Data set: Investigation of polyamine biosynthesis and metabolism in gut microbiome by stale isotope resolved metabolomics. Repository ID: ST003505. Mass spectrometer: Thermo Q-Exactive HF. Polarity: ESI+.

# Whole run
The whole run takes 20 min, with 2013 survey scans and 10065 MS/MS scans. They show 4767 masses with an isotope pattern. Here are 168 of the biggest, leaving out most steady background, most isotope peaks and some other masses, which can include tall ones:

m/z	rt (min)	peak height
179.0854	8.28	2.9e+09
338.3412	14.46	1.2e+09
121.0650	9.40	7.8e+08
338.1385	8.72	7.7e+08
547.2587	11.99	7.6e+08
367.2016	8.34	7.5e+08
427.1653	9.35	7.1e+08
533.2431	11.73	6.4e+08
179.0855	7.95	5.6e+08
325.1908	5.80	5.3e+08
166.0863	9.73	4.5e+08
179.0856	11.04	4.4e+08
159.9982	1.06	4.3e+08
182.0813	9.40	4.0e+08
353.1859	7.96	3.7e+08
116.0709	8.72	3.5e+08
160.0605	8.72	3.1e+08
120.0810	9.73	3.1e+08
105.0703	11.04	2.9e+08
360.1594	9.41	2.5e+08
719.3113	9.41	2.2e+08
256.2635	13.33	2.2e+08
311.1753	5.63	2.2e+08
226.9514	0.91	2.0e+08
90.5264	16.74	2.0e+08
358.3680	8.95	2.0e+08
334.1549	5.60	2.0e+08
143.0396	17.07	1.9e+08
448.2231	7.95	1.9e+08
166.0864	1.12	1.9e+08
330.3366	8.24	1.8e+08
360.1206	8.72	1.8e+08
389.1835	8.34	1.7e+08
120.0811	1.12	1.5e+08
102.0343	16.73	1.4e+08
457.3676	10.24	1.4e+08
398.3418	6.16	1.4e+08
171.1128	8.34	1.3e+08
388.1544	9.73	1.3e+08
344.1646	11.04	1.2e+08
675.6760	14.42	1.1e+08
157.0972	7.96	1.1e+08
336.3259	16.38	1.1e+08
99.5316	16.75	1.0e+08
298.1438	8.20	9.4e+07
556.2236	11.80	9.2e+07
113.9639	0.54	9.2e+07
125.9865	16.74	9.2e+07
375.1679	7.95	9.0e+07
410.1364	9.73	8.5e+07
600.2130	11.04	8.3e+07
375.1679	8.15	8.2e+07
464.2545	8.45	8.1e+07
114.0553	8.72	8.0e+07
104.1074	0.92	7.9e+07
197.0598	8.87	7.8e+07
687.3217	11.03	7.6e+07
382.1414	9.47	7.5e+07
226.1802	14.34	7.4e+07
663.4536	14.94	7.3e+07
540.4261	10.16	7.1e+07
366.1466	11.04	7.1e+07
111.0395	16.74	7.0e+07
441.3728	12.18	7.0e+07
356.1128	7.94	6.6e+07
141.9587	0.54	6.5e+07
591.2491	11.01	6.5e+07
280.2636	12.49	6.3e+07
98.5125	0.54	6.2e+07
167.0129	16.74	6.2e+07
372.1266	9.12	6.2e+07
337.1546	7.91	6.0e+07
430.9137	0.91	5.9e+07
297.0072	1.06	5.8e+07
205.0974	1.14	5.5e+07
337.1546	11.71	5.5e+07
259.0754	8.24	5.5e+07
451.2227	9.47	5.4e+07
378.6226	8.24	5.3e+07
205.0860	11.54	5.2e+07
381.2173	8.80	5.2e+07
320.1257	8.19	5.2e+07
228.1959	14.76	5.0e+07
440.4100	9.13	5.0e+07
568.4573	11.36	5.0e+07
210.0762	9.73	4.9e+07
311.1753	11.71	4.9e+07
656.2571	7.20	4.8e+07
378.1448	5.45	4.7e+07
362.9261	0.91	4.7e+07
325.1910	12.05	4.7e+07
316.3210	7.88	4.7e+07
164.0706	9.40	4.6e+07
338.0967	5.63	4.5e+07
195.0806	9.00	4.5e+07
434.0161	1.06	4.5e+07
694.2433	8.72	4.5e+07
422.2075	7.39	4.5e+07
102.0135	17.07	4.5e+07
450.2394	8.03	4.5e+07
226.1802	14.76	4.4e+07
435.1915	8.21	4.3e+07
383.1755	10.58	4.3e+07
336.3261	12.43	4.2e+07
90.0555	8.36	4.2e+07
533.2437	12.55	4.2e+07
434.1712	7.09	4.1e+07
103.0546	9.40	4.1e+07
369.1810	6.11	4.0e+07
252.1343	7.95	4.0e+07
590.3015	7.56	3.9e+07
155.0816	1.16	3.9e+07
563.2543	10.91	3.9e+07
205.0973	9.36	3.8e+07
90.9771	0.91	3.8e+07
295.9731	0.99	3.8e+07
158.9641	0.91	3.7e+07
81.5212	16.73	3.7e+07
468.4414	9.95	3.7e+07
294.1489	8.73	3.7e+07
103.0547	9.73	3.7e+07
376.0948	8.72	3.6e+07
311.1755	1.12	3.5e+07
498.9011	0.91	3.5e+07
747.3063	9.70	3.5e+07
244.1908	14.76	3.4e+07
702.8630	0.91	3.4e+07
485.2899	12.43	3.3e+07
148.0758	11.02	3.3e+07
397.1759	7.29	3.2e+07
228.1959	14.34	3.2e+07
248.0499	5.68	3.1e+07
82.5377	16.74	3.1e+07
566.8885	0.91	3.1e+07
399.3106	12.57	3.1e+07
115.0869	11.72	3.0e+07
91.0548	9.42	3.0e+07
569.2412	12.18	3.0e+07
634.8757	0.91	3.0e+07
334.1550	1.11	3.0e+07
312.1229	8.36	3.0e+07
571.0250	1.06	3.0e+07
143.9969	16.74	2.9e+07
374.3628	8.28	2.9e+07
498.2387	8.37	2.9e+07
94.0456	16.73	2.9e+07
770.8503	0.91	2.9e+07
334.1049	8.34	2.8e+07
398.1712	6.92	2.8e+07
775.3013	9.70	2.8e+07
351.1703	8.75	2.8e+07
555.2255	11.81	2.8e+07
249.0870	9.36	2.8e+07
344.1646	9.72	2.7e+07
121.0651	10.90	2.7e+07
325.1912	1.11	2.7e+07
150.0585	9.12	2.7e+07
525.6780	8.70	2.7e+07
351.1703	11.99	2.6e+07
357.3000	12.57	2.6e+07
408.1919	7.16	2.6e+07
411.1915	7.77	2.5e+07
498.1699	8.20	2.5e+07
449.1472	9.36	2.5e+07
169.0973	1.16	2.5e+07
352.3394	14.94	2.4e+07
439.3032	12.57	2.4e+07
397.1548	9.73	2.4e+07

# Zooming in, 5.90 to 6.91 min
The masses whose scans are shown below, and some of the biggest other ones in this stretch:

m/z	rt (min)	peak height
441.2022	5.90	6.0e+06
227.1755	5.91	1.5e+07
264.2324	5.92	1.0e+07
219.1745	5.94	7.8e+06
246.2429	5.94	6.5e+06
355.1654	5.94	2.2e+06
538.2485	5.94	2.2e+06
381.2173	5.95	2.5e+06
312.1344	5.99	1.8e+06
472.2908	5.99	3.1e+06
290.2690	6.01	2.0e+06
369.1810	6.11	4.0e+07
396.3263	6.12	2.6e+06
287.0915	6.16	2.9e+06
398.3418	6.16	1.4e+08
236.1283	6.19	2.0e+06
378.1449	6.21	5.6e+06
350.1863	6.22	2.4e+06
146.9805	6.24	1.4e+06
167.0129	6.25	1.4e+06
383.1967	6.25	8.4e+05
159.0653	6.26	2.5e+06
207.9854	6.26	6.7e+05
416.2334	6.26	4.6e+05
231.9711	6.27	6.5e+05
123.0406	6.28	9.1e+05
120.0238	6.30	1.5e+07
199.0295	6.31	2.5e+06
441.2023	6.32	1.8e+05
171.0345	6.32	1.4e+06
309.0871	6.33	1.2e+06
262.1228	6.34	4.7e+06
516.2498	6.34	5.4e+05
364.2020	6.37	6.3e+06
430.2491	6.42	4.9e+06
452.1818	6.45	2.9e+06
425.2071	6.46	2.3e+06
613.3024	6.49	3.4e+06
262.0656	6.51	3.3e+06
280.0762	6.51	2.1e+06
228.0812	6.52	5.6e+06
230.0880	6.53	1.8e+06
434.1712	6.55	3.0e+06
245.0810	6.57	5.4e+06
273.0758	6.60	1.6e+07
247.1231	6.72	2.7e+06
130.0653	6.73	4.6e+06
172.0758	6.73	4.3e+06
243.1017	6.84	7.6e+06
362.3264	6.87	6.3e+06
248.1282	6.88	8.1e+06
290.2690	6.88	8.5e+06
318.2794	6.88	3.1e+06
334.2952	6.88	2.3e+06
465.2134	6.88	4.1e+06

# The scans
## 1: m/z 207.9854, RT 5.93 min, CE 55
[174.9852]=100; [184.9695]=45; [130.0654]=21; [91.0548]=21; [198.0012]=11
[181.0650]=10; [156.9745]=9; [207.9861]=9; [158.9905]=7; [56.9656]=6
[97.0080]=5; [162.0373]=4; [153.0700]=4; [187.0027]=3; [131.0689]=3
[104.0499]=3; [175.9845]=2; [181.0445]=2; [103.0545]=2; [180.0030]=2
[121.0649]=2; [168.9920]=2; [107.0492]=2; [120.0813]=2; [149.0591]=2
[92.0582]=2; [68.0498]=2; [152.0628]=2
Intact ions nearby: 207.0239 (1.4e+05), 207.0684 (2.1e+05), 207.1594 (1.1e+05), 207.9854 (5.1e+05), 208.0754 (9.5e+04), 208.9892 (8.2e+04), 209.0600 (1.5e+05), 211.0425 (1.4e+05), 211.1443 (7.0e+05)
Likely inorganic or metal-containing ion.

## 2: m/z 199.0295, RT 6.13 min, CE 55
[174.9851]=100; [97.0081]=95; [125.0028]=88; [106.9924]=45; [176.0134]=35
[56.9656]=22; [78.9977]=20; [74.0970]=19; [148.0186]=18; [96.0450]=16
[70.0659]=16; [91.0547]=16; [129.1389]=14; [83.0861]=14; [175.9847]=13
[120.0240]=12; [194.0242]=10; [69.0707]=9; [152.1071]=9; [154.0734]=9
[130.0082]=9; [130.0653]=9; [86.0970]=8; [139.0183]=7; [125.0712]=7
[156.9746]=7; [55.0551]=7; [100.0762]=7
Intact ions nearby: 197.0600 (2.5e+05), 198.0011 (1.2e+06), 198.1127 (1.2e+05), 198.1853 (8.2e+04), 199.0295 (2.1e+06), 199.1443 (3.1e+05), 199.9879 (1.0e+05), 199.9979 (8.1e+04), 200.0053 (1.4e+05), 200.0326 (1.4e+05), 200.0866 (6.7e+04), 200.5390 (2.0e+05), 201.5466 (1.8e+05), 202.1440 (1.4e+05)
Small ions: 96.0450 C5H6NO+.

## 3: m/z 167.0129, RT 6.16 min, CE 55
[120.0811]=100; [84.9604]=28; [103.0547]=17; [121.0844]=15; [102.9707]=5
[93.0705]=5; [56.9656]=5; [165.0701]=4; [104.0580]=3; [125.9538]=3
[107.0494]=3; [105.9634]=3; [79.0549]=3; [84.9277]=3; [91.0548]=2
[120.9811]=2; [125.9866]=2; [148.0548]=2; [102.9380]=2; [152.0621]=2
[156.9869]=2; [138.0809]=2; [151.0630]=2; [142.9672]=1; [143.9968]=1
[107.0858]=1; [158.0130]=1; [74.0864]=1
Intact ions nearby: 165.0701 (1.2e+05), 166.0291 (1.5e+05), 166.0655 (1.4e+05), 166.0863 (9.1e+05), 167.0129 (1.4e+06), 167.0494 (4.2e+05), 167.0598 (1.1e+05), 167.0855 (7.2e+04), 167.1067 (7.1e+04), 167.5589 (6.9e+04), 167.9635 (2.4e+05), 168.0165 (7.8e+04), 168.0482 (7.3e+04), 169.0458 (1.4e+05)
No confident match or formula.

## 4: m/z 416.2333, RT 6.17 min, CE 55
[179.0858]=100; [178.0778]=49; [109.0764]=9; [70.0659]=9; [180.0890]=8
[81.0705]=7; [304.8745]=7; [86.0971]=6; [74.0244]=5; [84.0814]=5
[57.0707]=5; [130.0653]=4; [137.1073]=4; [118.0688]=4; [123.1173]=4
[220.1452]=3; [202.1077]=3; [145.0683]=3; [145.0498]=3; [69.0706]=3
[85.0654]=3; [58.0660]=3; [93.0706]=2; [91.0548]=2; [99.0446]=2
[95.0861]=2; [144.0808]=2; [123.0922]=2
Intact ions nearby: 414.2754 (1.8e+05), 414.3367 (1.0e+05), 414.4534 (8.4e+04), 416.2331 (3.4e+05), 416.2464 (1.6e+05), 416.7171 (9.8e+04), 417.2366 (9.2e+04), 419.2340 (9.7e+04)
Best ion formula, uncertain: C26H30N3O2+.
Peak assignments:
- 57.0707 = C4H9+
- 70.0659 = C4H8N+
- 74.0244 = C2H4NO2+
- 81.0705 = C6H9+
- 84.0814 = C5H10N+
- 86.0971 = C5H12N+
- 109.0764 = C6H9N2+
- 130.0653 = C9H8N+
- 137.1073 = C8H13N2+
- 178.0778 = C14H10+•
- 179.0858 = C14H11+

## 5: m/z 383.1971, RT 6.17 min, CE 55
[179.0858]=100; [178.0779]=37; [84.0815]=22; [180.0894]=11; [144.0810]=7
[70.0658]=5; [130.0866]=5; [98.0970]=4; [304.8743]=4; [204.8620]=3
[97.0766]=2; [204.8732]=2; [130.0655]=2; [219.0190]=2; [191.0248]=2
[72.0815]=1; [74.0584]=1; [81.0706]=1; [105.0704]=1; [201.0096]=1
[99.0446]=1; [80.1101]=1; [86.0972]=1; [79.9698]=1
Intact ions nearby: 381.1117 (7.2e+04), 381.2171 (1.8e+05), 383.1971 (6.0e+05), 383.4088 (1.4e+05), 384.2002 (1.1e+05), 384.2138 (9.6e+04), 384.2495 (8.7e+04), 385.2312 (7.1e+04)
C22H27N2O4+; most likely C22H26N2O4 as [M+H]+. No structure assigned. Likely class: Fluorenes.
Peak assignments:
- 70.0658 = C4H8N+
- 84.0815 = C5H10N+
- 98.0970 = C6H12N+
- 130.0866 = C6H12NO2+
- 144.0810 = C10H10N+
- 178.0779 = C14H10+•
- 179.0858 = C14H11+

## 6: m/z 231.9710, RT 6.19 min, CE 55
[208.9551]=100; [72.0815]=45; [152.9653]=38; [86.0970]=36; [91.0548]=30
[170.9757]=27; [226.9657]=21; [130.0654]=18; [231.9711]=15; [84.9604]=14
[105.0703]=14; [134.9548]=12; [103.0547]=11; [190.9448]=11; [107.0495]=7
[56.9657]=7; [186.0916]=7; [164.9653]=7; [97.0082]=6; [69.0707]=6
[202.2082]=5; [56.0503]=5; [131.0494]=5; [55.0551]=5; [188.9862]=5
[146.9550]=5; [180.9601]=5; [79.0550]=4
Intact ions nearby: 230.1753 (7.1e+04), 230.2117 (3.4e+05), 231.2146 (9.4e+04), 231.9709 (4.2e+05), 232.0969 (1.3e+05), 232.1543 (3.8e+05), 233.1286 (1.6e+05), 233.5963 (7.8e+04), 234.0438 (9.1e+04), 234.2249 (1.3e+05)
Unknown. The spectrum may be mixed.

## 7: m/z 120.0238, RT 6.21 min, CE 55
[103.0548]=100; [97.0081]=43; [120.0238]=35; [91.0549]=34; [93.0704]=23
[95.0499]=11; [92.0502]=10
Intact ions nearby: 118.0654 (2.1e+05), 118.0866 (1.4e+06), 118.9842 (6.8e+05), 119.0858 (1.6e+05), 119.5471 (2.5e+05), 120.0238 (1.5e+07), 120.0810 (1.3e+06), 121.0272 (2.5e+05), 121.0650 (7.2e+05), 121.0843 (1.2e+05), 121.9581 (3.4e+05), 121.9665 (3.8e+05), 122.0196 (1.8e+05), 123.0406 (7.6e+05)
No confident match or formula.

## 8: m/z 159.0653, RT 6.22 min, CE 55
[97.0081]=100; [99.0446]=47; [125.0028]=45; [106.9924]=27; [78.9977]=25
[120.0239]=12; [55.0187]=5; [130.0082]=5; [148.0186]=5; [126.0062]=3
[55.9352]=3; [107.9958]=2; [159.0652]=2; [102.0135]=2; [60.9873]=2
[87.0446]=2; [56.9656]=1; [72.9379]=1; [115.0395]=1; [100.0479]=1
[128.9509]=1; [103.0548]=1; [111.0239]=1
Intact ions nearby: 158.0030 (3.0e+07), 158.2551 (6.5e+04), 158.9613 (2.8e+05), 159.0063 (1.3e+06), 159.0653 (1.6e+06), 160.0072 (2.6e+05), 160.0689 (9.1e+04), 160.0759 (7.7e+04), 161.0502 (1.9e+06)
Best ion formula, uncertain: C7H11O4+. Much of the strong signal is not assigned to this ion. The spectrum may be mixed.

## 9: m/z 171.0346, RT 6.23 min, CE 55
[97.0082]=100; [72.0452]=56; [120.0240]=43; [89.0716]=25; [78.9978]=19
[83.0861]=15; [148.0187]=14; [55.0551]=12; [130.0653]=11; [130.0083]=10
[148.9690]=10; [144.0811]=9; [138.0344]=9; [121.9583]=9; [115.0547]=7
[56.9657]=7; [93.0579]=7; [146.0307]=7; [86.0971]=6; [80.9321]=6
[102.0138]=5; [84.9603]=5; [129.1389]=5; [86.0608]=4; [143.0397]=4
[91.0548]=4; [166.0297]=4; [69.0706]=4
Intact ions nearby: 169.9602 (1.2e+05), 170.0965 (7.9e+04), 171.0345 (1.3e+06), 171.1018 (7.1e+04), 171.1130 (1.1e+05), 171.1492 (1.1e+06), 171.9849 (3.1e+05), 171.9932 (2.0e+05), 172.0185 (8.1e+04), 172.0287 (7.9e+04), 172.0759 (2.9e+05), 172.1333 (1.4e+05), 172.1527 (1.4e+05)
No confident match or formula. The spectrum may be mixed.

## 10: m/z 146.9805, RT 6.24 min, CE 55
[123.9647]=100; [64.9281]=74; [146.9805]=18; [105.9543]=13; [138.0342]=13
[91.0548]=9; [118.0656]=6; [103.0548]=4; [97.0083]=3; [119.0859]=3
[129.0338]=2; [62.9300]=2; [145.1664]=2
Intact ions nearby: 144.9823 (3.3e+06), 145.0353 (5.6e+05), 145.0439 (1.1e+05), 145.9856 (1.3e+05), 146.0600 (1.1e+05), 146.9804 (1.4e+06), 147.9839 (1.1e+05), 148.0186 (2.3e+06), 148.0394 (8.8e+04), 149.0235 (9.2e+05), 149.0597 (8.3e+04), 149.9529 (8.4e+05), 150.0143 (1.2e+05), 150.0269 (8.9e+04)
Likely inorganic or metal-containing ion.

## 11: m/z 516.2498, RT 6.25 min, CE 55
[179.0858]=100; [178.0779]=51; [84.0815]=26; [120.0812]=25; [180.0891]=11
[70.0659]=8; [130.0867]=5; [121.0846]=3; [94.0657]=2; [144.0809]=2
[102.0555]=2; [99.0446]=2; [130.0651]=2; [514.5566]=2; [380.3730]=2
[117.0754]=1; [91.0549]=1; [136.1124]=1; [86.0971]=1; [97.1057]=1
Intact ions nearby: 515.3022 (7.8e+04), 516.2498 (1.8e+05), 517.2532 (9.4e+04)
[M+H]+ of C30H33N3O5; a weak lead is CNCCCC(NC(=O)C(Cc1ccccc1)NC(=O)OCC1c2ccccc2-c2ccccc21)C(=O)O or something close to it.
Peak assignments:
- 70.0659 = C4H8N+
- 84.0815 = C5H10N+
- 120.0812 = C8H10N+
- 130.0867 = C6H12NO2+
- 178.0779 = C14H10+•
- 179.0858 = C14H11+

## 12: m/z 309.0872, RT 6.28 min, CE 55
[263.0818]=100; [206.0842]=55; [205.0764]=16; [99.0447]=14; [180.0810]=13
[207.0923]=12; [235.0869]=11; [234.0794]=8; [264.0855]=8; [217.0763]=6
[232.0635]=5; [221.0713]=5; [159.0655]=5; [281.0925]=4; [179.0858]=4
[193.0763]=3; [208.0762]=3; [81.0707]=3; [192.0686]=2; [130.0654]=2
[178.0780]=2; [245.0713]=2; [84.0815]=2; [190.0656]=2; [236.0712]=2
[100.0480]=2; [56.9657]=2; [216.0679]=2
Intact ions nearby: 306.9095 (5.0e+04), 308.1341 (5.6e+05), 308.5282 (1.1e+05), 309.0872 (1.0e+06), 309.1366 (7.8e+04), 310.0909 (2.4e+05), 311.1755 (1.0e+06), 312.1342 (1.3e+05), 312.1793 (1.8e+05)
C17H13N2O4+; most likely C17H12N2O4 as [M+H]+. No structure assigned.
Structure candidates for C17H12N2O4 [M+H]+, most likely first:
- 0.52 Flazin, O=C(O)c1cc2c([nH]c3ccccc32)c(-c2ccc(CO)o2)n1
- 0.03 O=C1c2ncccc2-c2[nH]c(=O)c3cc(CO)c(CO)cc3c21
- 0.45 something else
Peak assignments:
- 99.0447 = C5H7O2+
- 180.0810 = C13H10N+
- 205.0764 = C14H9N2+
- 206.0842 = C14H10N2+•
- 207.0923 = C14H11N2+
- 217.0763 = C15H9N2+ (loss of C2H4O4)
- 221.0713 = C14H9N2O+ (loss of C3H4O3)
- 235.0869 = C15H11N2O+ (loss of C2H2O3)
- 263.0818 = C16H11N2O2+ (loss of CH2O2)

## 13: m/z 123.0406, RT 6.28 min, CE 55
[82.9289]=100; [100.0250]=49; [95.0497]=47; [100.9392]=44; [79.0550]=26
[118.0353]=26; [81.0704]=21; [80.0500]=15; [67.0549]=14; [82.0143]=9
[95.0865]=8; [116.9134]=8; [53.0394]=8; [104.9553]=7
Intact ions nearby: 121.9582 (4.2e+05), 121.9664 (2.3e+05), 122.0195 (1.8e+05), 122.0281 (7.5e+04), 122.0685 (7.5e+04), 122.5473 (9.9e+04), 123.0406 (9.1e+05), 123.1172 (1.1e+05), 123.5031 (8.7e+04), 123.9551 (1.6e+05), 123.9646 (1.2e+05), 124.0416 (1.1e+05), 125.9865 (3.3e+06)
Small ions: 67.0549 C5H7+.

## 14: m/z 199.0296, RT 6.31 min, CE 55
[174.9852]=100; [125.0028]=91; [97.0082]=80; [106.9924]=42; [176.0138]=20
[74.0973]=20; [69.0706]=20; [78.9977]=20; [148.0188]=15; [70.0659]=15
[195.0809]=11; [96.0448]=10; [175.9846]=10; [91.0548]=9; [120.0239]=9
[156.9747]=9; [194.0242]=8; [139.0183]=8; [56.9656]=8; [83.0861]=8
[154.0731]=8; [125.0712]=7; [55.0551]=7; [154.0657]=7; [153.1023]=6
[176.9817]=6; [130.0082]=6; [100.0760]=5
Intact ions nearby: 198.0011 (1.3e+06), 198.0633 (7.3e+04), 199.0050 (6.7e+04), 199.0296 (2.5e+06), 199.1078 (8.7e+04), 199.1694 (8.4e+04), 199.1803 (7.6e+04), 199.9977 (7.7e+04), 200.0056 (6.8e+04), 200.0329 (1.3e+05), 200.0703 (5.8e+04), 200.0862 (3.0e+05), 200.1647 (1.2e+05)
Small ions: 96.0448 C5H6NO+.

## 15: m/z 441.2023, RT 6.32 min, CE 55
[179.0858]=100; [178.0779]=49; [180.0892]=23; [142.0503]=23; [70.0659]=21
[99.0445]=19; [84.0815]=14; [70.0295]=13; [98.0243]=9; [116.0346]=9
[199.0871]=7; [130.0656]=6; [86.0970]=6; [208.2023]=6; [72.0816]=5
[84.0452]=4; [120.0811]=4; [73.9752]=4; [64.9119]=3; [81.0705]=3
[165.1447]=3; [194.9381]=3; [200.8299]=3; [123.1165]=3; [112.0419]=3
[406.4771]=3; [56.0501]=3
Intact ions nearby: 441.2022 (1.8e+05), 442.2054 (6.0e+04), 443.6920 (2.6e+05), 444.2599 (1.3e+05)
C24H29N2O6+; most likely C24H28N2O6 as [M+H]+. No structure assigned.
Structure candidates for C24H28N2O6 [M+H]+, most likely first:
- 0.22 Fmoc-Dab(Boc)-OH, CC(C)(C)OC(=O)NCCC(NC(=O)OCC1c2ccccc2-c2ccccc21)C(=O)O
- 0.06 CC(C)(C)OC(=O)NCCN(CC(=O)O)C(=O)OCC1c2ccccc2-c2ccccc21
- 0.06 Boc-Dab(Fmoc)-OH, CC(C)(C)OC(=O)NC(CCNC(=O)OCC1c2ccccc2-c2ccccc21)C(=O)O
- 0.05 CN(C(=O)OCC1c2ccccc2-c2ccccc21)C(CNC(=O)OC(C)(C)C)C(=O)O
- 0.04 CC(NC(=O)OC(C)(C)C)C(NC(=O)OCC1c2ccccc2-c2ccccc21)C(=O)O
- 0.57 something else
Peak assignments:
- 70.0295 = C3H4NO+
- 70.0659 = C4H8N+
- 72.0816 = C4H10N+
- 84.0452 = C4H6NO+
- 84.0815 = C5H10N+
- 86.0970 = C5H12N+
- 98.0243 = C4H4NO2+
- 99.0445 = C5H7O2+
- 116.0346 = C4H6NO3+
- 120.0811 = C8H10N+
- 130.0656 = C9H8N+
- 142.0503 = C6H8NO3+
- 178.0779 = C14H10+•
- 179.0858 = C14H11+
- 199.0871 = C12H11N2O+

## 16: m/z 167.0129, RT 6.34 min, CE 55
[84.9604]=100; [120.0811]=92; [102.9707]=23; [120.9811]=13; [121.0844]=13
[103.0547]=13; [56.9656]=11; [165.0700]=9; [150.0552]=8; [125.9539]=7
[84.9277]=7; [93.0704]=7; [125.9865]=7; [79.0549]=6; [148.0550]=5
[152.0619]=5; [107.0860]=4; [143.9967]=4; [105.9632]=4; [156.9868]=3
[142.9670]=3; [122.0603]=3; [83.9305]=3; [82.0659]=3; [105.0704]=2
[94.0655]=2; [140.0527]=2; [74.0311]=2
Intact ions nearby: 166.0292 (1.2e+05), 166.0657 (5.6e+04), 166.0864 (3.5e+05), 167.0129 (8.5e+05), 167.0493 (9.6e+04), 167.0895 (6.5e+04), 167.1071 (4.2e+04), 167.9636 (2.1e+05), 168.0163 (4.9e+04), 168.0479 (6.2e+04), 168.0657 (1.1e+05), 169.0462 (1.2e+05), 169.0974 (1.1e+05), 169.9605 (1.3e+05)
No annotation.

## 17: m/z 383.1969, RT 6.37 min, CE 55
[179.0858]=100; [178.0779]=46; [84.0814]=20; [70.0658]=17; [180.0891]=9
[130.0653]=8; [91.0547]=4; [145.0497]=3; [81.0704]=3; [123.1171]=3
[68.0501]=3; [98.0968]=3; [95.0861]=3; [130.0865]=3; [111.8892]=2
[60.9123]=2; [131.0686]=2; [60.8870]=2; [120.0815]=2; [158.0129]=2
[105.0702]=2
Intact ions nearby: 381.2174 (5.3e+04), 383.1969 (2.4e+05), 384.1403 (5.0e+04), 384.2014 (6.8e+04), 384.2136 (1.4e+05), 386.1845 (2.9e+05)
C22H27N2O4+; most likely C22H26N2O4 as [M+H]+. No structure assigned. Likely class: Fluorenes.
Peak assignments:
- 70.0658 = C4H8N+
- 84.0814 = C5H10N+
- 130.0653 = C9H8N+
- 178.0779 = C14H10+•
- 179.0858 = C14H11+

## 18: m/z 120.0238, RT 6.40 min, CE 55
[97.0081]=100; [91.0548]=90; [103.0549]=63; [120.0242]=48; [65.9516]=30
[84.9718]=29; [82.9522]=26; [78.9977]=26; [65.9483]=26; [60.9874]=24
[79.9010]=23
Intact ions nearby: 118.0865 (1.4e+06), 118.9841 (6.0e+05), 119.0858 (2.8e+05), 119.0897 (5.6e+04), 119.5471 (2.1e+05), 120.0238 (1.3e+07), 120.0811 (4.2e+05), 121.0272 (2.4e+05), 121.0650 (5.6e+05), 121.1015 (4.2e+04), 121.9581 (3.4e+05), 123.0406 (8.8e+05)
Unknown.

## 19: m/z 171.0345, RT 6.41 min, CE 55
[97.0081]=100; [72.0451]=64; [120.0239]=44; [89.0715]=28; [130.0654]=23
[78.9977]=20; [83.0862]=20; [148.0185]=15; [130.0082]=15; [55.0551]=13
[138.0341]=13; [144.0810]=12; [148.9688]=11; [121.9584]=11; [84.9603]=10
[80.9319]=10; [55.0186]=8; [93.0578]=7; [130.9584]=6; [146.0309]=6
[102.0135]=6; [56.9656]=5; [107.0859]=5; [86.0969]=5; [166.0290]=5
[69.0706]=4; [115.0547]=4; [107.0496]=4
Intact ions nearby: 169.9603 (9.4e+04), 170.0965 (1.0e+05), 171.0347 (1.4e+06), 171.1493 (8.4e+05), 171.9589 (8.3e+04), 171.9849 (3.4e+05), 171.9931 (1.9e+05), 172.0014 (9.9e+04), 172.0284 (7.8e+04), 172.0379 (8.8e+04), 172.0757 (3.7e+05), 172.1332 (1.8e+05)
Not annotated.

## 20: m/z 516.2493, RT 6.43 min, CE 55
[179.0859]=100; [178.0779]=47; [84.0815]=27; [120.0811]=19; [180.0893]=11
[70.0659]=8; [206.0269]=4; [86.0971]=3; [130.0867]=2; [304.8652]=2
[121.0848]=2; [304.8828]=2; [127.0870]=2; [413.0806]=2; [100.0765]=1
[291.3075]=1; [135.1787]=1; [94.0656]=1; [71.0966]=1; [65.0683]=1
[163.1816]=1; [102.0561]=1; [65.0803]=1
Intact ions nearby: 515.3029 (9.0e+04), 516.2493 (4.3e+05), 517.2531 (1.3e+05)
[M+H]+ of C30H33N3O5; a weak lead is CNCCCC(NC(=O)C(Cc1ccccc1)NC(=O)OCC1c2ccccc2-c2ccccc21)C(=O)O or something close to it.
Peak assignments:
- 70.0659 = C4H8N+
- 84.0815 = C5H10N+
- 120.0811 = C8H10N+
- 178.0779 = C14H10+•
- 179.0859 = C14H11+

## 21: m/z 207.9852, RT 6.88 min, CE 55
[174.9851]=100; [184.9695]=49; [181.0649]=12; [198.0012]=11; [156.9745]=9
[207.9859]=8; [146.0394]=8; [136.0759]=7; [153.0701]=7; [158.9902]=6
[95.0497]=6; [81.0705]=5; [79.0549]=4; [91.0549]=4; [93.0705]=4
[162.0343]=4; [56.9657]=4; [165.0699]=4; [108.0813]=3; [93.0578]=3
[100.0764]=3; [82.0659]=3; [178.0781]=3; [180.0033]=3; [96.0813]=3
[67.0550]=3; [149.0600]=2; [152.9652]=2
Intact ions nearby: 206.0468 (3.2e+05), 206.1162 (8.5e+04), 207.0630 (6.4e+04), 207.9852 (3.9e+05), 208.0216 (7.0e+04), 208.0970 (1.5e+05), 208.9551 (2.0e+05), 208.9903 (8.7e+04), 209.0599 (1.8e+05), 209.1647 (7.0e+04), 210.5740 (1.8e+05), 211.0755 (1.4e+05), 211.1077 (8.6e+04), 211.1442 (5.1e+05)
Likely inorganic or metal-containing ion. This scan alone may not settle the call.

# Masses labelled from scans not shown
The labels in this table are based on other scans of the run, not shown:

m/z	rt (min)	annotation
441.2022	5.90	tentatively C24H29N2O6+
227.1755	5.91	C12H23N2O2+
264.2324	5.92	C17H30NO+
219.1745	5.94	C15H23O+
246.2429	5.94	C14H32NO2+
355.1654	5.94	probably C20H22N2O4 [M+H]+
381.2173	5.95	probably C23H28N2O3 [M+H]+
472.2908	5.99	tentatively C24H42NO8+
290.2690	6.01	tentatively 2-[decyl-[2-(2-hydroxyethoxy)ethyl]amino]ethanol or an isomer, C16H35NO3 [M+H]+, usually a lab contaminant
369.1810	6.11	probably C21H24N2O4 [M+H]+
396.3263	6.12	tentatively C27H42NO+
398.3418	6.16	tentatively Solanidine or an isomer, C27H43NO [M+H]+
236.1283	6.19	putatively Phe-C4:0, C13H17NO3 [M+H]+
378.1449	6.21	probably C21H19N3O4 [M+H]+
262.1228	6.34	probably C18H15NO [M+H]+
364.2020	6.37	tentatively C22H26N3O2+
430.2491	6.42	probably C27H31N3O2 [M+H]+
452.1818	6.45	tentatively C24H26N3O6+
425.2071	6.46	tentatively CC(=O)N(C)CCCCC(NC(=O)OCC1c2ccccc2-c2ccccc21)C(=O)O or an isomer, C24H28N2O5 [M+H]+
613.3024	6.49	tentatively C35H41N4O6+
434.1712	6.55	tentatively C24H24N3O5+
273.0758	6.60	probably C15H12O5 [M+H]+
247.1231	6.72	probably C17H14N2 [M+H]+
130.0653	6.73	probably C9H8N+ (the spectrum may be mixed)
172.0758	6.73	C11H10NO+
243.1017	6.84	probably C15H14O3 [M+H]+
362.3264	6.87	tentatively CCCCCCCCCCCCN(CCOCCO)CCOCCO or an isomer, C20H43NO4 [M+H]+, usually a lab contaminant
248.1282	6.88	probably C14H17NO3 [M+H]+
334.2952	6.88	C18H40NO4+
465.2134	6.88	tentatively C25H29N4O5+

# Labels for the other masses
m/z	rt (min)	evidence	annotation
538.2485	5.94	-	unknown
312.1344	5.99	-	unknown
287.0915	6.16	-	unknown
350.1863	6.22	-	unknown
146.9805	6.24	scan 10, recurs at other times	probably an inorganic or metal-containing ion (perhaps background, or a peak's tail)
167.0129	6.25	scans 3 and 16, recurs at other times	unknown (perhaps background, or a peak's tail)
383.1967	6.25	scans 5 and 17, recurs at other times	probably C22H26N2O4 [M+H]+ (perhaps background, or a peak's tail)
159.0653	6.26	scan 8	tentatively C7H11O4+ (the spectrum may be mixed)
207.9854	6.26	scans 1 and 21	probably an inorganic or metal-containing ion
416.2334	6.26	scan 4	tentatively C26H30N3O2+
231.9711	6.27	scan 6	unknown
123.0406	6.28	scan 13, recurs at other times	unknown (perhaps background, or a peak's tail)
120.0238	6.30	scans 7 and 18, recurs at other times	unknown (perhaps background, or a peak's tail)
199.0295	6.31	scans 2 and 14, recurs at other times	unknown (perhaps background, or a peak's tail)
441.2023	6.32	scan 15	probably C24H28N2O6 [M+H]+
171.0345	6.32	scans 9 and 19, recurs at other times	unknown (perhaps background, or a peak's tail)
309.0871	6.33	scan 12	probably C17H12N2O4 [M+H]+
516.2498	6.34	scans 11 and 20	tentatively CNCCCC(NC(=O)C(Cc1ccccc1)NC(=O)OCC1c2ccccc2-c2ccccc21)C(=O)O or an isomer, C30H33N3O5 [M+H]+
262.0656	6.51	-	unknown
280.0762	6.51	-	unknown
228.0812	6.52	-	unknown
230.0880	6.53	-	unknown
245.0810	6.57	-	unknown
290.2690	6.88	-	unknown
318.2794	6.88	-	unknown